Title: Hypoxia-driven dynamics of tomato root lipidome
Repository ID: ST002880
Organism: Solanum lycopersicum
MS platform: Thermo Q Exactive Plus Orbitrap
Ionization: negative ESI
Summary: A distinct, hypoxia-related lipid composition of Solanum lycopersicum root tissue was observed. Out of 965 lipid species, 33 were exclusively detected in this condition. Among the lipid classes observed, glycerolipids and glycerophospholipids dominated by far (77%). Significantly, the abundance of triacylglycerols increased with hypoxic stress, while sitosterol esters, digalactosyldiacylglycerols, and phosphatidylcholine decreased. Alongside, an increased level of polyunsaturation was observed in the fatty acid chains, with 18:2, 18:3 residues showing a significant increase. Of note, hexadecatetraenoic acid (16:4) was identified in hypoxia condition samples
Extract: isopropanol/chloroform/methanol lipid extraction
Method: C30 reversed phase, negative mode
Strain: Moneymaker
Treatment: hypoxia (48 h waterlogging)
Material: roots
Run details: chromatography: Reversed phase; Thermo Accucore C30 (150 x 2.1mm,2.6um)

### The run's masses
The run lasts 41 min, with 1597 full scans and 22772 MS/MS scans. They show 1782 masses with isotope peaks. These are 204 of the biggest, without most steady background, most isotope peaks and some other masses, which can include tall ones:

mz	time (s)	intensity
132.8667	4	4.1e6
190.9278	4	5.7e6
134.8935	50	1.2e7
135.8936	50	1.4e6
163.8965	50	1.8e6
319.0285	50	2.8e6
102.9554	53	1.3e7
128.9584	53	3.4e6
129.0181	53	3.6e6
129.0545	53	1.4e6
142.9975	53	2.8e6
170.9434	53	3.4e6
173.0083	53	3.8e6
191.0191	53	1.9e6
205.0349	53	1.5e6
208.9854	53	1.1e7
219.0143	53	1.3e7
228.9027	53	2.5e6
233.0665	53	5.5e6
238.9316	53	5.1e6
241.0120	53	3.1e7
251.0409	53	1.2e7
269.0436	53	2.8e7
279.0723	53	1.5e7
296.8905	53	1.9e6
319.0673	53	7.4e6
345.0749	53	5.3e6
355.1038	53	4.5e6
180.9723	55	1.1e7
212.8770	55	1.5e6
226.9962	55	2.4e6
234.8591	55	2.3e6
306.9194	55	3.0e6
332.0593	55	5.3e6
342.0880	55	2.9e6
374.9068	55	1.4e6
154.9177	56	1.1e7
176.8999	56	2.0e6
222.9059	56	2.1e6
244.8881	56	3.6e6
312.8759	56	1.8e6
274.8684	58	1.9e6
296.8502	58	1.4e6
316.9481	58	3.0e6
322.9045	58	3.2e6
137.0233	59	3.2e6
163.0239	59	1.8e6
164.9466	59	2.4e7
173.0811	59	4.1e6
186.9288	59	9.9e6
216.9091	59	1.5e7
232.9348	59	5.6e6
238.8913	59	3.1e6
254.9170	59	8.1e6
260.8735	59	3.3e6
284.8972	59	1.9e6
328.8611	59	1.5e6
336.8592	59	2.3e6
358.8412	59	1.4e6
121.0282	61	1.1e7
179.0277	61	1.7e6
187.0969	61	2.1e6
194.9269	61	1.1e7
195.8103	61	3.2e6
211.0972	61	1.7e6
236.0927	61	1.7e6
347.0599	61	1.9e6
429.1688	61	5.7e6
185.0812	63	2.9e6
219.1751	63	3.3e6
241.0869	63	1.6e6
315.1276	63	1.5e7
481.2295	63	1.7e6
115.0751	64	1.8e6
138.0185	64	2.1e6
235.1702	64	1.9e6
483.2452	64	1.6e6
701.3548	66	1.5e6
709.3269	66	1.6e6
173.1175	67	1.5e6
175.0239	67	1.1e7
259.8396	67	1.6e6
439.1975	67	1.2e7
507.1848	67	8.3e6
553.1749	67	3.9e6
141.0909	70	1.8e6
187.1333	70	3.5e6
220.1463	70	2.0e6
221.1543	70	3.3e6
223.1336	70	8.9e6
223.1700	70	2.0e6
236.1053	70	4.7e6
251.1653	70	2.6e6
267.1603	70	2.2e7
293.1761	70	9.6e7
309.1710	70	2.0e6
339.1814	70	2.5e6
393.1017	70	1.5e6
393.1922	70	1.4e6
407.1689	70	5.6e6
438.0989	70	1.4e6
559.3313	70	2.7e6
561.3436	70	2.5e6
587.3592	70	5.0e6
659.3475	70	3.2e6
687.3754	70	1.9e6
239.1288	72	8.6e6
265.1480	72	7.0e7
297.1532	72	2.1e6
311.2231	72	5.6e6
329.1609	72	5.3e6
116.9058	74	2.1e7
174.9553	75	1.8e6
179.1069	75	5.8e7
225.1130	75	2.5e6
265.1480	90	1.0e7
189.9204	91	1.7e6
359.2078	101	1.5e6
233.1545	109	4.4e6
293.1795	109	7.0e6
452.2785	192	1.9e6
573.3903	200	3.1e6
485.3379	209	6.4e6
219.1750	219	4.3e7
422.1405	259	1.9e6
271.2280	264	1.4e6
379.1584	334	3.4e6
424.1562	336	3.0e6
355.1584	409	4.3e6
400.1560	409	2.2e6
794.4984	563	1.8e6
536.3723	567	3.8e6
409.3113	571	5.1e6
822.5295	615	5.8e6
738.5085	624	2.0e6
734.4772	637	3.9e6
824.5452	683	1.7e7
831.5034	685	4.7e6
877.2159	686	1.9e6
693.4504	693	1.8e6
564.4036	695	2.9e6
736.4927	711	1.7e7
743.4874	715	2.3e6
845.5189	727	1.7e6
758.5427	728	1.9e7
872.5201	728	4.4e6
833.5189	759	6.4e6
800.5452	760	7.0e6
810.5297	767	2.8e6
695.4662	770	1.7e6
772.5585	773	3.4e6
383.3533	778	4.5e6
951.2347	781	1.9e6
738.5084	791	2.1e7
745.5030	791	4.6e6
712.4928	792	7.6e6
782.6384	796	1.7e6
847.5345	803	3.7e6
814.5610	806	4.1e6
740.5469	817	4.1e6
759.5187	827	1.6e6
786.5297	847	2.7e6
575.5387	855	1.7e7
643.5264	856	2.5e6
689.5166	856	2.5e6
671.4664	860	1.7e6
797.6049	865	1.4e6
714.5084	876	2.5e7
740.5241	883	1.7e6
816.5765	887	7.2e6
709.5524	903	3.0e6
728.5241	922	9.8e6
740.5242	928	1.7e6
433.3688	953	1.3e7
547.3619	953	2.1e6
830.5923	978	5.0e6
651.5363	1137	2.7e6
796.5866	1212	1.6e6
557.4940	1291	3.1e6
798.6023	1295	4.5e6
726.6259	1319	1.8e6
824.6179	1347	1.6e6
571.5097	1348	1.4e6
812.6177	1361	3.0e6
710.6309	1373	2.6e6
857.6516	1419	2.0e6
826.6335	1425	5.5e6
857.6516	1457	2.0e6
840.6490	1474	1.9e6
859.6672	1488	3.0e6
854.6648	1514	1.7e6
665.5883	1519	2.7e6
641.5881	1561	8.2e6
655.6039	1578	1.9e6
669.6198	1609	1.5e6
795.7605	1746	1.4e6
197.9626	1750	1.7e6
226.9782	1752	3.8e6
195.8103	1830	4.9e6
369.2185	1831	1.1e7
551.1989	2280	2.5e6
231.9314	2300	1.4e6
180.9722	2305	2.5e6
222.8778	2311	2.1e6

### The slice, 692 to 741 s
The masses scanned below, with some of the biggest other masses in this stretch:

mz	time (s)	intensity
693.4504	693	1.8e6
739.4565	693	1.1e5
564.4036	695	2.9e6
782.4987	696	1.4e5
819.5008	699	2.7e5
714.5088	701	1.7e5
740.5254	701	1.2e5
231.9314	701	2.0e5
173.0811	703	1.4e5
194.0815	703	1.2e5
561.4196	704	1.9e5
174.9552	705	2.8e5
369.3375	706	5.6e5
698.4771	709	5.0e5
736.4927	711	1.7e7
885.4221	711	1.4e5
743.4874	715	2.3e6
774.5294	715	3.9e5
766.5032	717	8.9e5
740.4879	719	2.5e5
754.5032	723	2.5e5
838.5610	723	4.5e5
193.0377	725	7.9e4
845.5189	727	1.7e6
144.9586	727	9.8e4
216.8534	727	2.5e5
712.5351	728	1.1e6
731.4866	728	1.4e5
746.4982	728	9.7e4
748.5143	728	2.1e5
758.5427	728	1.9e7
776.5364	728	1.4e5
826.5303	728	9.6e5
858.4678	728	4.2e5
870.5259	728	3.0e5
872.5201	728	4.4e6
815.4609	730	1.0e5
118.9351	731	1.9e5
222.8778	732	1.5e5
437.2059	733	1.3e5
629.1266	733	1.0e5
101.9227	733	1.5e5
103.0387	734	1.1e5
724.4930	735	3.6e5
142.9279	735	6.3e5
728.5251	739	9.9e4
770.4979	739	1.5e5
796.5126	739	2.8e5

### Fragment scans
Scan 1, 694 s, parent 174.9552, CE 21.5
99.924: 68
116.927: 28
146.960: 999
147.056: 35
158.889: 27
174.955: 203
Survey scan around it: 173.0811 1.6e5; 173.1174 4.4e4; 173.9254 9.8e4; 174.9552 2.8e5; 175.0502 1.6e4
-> Reads as inorganic or metal-containing ion. (p = 0.80)

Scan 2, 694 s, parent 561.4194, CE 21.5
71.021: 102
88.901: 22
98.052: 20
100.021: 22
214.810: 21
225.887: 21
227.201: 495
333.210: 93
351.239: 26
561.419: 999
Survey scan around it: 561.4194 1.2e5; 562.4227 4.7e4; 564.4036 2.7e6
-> Ion formula probably C31H61O6S-. This scan alone may not settle the call. (p = 0.70).
Peak formulas, by exact mass:
  561.419: C31H61O6S- precursor
  333.210: C17H33O4S-
  227.201: C14H27O2-

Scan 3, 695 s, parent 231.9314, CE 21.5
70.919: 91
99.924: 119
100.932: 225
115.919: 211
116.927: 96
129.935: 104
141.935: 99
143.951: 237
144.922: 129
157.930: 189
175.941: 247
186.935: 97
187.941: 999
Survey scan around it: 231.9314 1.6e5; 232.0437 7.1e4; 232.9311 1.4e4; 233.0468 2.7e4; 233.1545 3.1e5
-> Reads as inorganic or metal-containing ion. (p = 0.80)

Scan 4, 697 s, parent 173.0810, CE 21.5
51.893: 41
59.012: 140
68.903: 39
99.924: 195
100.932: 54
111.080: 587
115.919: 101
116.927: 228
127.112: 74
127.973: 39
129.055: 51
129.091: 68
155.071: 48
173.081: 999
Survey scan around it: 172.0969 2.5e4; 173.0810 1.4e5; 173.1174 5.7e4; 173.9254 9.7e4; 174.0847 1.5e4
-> Reads as inorganic or metal-containing ion. This scan alone may not settle the call. (p = 0.78)

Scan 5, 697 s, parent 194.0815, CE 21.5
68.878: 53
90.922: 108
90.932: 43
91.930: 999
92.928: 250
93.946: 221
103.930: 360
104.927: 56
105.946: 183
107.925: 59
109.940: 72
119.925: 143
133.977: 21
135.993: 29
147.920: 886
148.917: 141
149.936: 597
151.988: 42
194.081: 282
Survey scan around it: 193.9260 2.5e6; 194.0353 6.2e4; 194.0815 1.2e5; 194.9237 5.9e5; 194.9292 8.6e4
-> Reads as inorganic or metal-containing ion. (p = 0.80) The spectrum may be mixed.

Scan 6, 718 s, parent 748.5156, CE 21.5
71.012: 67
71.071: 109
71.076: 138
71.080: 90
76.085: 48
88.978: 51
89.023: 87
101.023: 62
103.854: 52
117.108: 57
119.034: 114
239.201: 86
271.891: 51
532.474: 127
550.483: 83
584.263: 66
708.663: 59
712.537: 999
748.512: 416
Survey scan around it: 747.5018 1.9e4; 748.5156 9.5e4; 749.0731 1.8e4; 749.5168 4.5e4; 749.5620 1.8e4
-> Likely the lipid HexCer 34:2;O3 (C40H75NO9, [M+Cl]-). This scan alone may not settle the call. (p = 0.82).
Peak formulas, by exact mass:
  748.512: C40H75ClNO9- precursor
  712.537: C40H74NO9- (loss of HCl)
  550.483: C34H64NO4-
  532.474: C34H62NO3-
  239.201: C15H27O2-

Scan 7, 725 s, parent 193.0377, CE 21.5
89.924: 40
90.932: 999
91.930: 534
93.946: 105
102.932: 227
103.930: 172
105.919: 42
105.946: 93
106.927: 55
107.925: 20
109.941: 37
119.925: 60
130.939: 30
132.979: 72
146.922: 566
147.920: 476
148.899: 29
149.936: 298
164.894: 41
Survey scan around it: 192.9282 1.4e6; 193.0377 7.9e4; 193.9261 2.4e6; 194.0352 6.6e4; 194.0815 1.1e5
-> Reads as inorganic or metal-containing ion. (p = 0.80) The spectrum may be mixed.

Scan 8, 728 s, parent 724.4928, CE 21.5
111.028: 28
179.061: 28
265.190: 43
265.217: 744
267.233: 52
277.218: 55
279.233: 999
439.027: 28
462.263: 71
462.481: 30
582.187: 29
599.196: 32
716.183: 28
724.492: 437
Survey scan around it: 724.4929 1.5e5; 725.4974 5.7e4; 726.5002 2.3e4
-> Ion C40H71NO8P-, likely [M-H]- of C40H72NO8P; structure open. (p = 0.99). Class: Glycerophospholipids.
Peak formulas, by exact mass:
  724.492: C40H71NO8P- precursor
  462.263: C22H41NO7P-
  279.233: C18H31O2-
  277.218: C18H29O2-
  267.233: C17H31O2-
  265.217: C17H29O2-

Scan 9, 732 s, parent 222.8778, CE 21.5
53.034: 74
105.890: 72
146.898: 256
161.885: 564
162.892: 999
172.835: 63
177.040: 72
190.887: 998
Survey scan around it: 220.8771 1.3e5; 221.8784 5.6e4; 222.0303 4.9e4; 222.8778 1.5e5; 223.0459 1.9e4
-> Reads as inorganic or metal-containing ion. (p = 0.80)

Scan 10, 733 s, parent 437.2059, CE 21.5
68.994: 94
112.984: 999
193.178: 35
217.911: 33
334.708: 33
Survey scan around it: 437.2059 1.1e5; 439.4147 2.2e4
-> Ion formula probably C23H30N2NaO5-. Another ion of the same compound would help confirm this.

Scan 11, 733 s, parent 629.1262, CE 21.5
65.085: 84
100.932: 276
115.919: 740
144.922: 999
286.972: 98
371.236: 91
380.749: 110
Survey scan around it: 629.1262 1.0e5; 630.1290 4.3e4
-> Reads as inorganic or metal-containing ion. This scan alone may not settle the call. (p = 0.78)

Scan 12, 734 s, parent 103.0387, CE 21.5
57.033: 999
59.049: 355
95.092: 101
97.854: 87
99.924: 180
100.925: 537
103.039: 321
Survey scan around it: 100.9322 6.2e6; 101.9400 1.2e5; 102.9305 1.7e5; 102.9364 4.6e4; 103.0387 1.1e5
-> Precursor loses CO2 to 59.049, CH2O2 to 57.033. No formula scored well. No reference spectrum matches. The spectrum may be mixed.

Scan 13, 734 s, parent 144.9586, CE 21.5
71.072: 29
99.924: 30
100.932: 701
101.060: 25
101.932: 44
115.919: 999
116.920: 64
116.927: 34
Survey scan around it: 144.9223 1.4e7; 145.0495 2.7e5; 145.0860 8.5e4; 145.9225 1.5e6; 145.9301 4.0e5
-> Reads as inorganic or metal-containing ion. (p = 0.80) The spectrum may be mixed.

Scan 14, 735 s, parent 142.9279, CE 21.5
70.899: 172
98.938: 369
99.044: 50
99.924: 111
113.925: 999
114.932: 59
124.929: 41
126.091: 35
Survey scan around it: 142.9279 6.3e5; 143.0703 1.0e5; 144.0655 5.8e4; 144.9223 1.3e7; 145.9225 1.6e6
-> Reads as inorganic or metal-containing ion. (p = 0.80)

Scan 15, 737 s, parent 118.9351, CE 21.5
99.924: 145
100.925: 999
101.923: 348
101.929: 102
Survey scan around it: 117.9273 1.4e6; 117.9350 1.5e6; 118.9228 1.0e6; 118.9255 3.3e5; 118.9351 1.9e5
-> Reads as inorganic or metal-containing ion. (p = 0.80) The spectrum may be mixed.

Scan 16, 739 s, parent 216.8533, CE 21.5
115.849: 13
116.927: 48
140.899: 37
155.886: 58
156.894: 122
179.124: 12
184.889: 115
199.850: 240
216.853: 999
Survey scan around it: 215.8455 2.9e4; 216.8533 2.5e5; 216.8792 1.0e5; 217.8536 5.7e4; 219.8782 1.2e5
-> Reads as inorganic or metal-containing ion. (p = 0.80)

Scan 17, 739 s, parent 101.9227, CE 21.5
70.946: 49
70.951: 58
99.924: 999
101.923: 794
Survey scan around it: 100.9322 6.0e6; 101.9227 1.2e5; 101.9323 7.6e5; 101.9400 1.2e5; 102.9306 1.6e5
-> Reads as inorganic or metal-containing ion. This scan alone may not settle the call. (p = 0.78) The spectrum may be mixed.

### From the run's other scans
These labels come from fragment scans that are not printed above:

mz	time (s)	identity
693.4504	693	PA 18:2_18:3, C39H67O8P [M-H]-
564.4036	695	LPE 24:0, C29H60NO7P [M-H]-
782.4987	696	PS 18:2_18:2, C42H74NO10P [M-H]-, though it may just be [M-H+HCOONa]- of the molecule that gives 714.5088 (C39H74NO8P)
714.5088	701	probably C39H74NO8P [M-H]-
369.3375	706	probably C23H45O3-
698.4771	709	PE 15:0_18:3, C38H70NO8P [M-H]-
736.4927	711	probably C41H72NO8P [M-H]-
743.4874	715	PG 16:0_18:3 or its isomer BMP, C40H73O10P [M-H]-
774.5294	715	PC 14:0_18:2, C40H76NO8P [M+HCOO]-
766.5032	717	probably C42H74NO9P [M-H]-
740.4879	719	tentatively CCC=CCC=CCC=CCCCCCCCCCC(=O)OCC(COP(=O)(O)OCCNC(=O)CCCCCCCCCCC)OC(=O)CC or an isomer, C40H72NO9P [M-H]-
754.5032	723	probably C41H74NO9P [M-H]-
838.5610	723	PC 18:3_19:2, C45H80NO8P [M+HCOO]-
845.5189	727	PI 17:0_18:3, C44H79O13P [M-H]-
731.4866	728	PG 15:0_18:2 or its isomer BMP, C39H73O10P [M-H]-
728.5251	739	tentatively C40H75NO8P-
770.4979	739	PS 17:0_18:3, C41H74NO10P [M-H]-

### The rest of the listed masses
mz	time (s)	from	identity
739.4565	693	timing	probably [M+HCOO]- of the molecule that gives 693.4504 (PA 18:2_18:3)
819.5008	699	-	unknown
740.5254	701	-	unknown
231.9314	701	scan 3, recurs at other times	probably an inorganic or metal-containing ion (perhaps background, or a peak's tail)
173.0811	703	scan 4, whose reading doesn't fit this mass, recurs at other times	unknown (perhaps background, or a peak's tail)
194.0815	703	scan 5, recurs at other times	probably an inorganic or metal-containing ion (perhaps background, or a peak's tail)
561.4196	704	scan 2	tentatively C31H61O6S-
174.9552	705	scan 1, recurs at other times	probably an inorganic or metal-containing ion (perhaps background, or a peak's tail)
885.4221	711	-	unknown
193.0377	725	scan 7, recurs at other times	probably an inorganic or metal-containing ion (perhaps background, or a peak's tail)
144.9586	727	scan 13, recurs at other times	probably an inorganic or metal-containing ion (perhaps background, or a peak's tail)
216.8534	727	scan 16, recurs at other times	probably an inorganic or metal-containing ion (perhaps background, or a peak's tail)
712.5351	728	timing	probably [M-H]- of the molecule that gives 748.5143 (likely HexCer 34:2;O3)
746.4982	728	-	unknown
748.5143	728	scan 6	likely HexCer 34:2;O3, C40H75NO9 [M+Cl]-
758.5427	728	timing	probably [M+HCOO]- of the molecule that gives 748.5143 (likely HexCer 34:2;O3)
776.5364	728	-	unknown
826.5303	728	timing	probably [M+CF3COO]- of the molecule that gives 748.5143 (likely HexCer 34:2;O3)
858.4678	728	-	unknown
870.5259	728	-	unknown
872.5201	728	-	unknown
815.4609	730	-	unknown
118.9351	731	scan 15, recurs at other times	probably an inorganic or metal-containing ion (perhaps background, or a peak's tail)
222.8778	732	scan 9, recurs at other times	probably an inorganic or metal-containing ion (perhaps background, or a peak's tail)
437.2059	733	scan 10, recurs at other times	tentatively C23H30N2NaO5- (perhaps background, or a peak's tail)
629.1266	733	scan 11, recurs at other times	probably an inorganic or metal-containing ion (perhaps background, or a peak's tail)
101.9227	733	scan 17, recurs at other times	probably an inorganic or metal-containing ion (perhaps background, or a peak's tail)
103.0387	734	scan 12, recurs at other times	unknown (perhaps background, or a peak's tail)
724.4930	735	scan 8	probably C40H72NO8P [M-H]-
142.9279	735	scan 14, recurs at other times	probably an inorganic or metal-containing ion (perhaps background, or a peak's tail)
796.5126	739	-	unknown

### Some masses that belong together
- At 693 s, 2 masses probably come from one molecule, PA 18:2_18:3 (C39H67O8P): 693.4504 [M-H]- and 739.4565 [M+HCOO]-.
- At 728 s, 4 masses probably come from one molecule, likely HexCer 34:2;O3 (C40H75NO9): 748.5143 [M+Cl]-, 712.5351 [M-H]-, 758.5427 [M+HCOO]- and 826.5303 [M+CF3COO]-.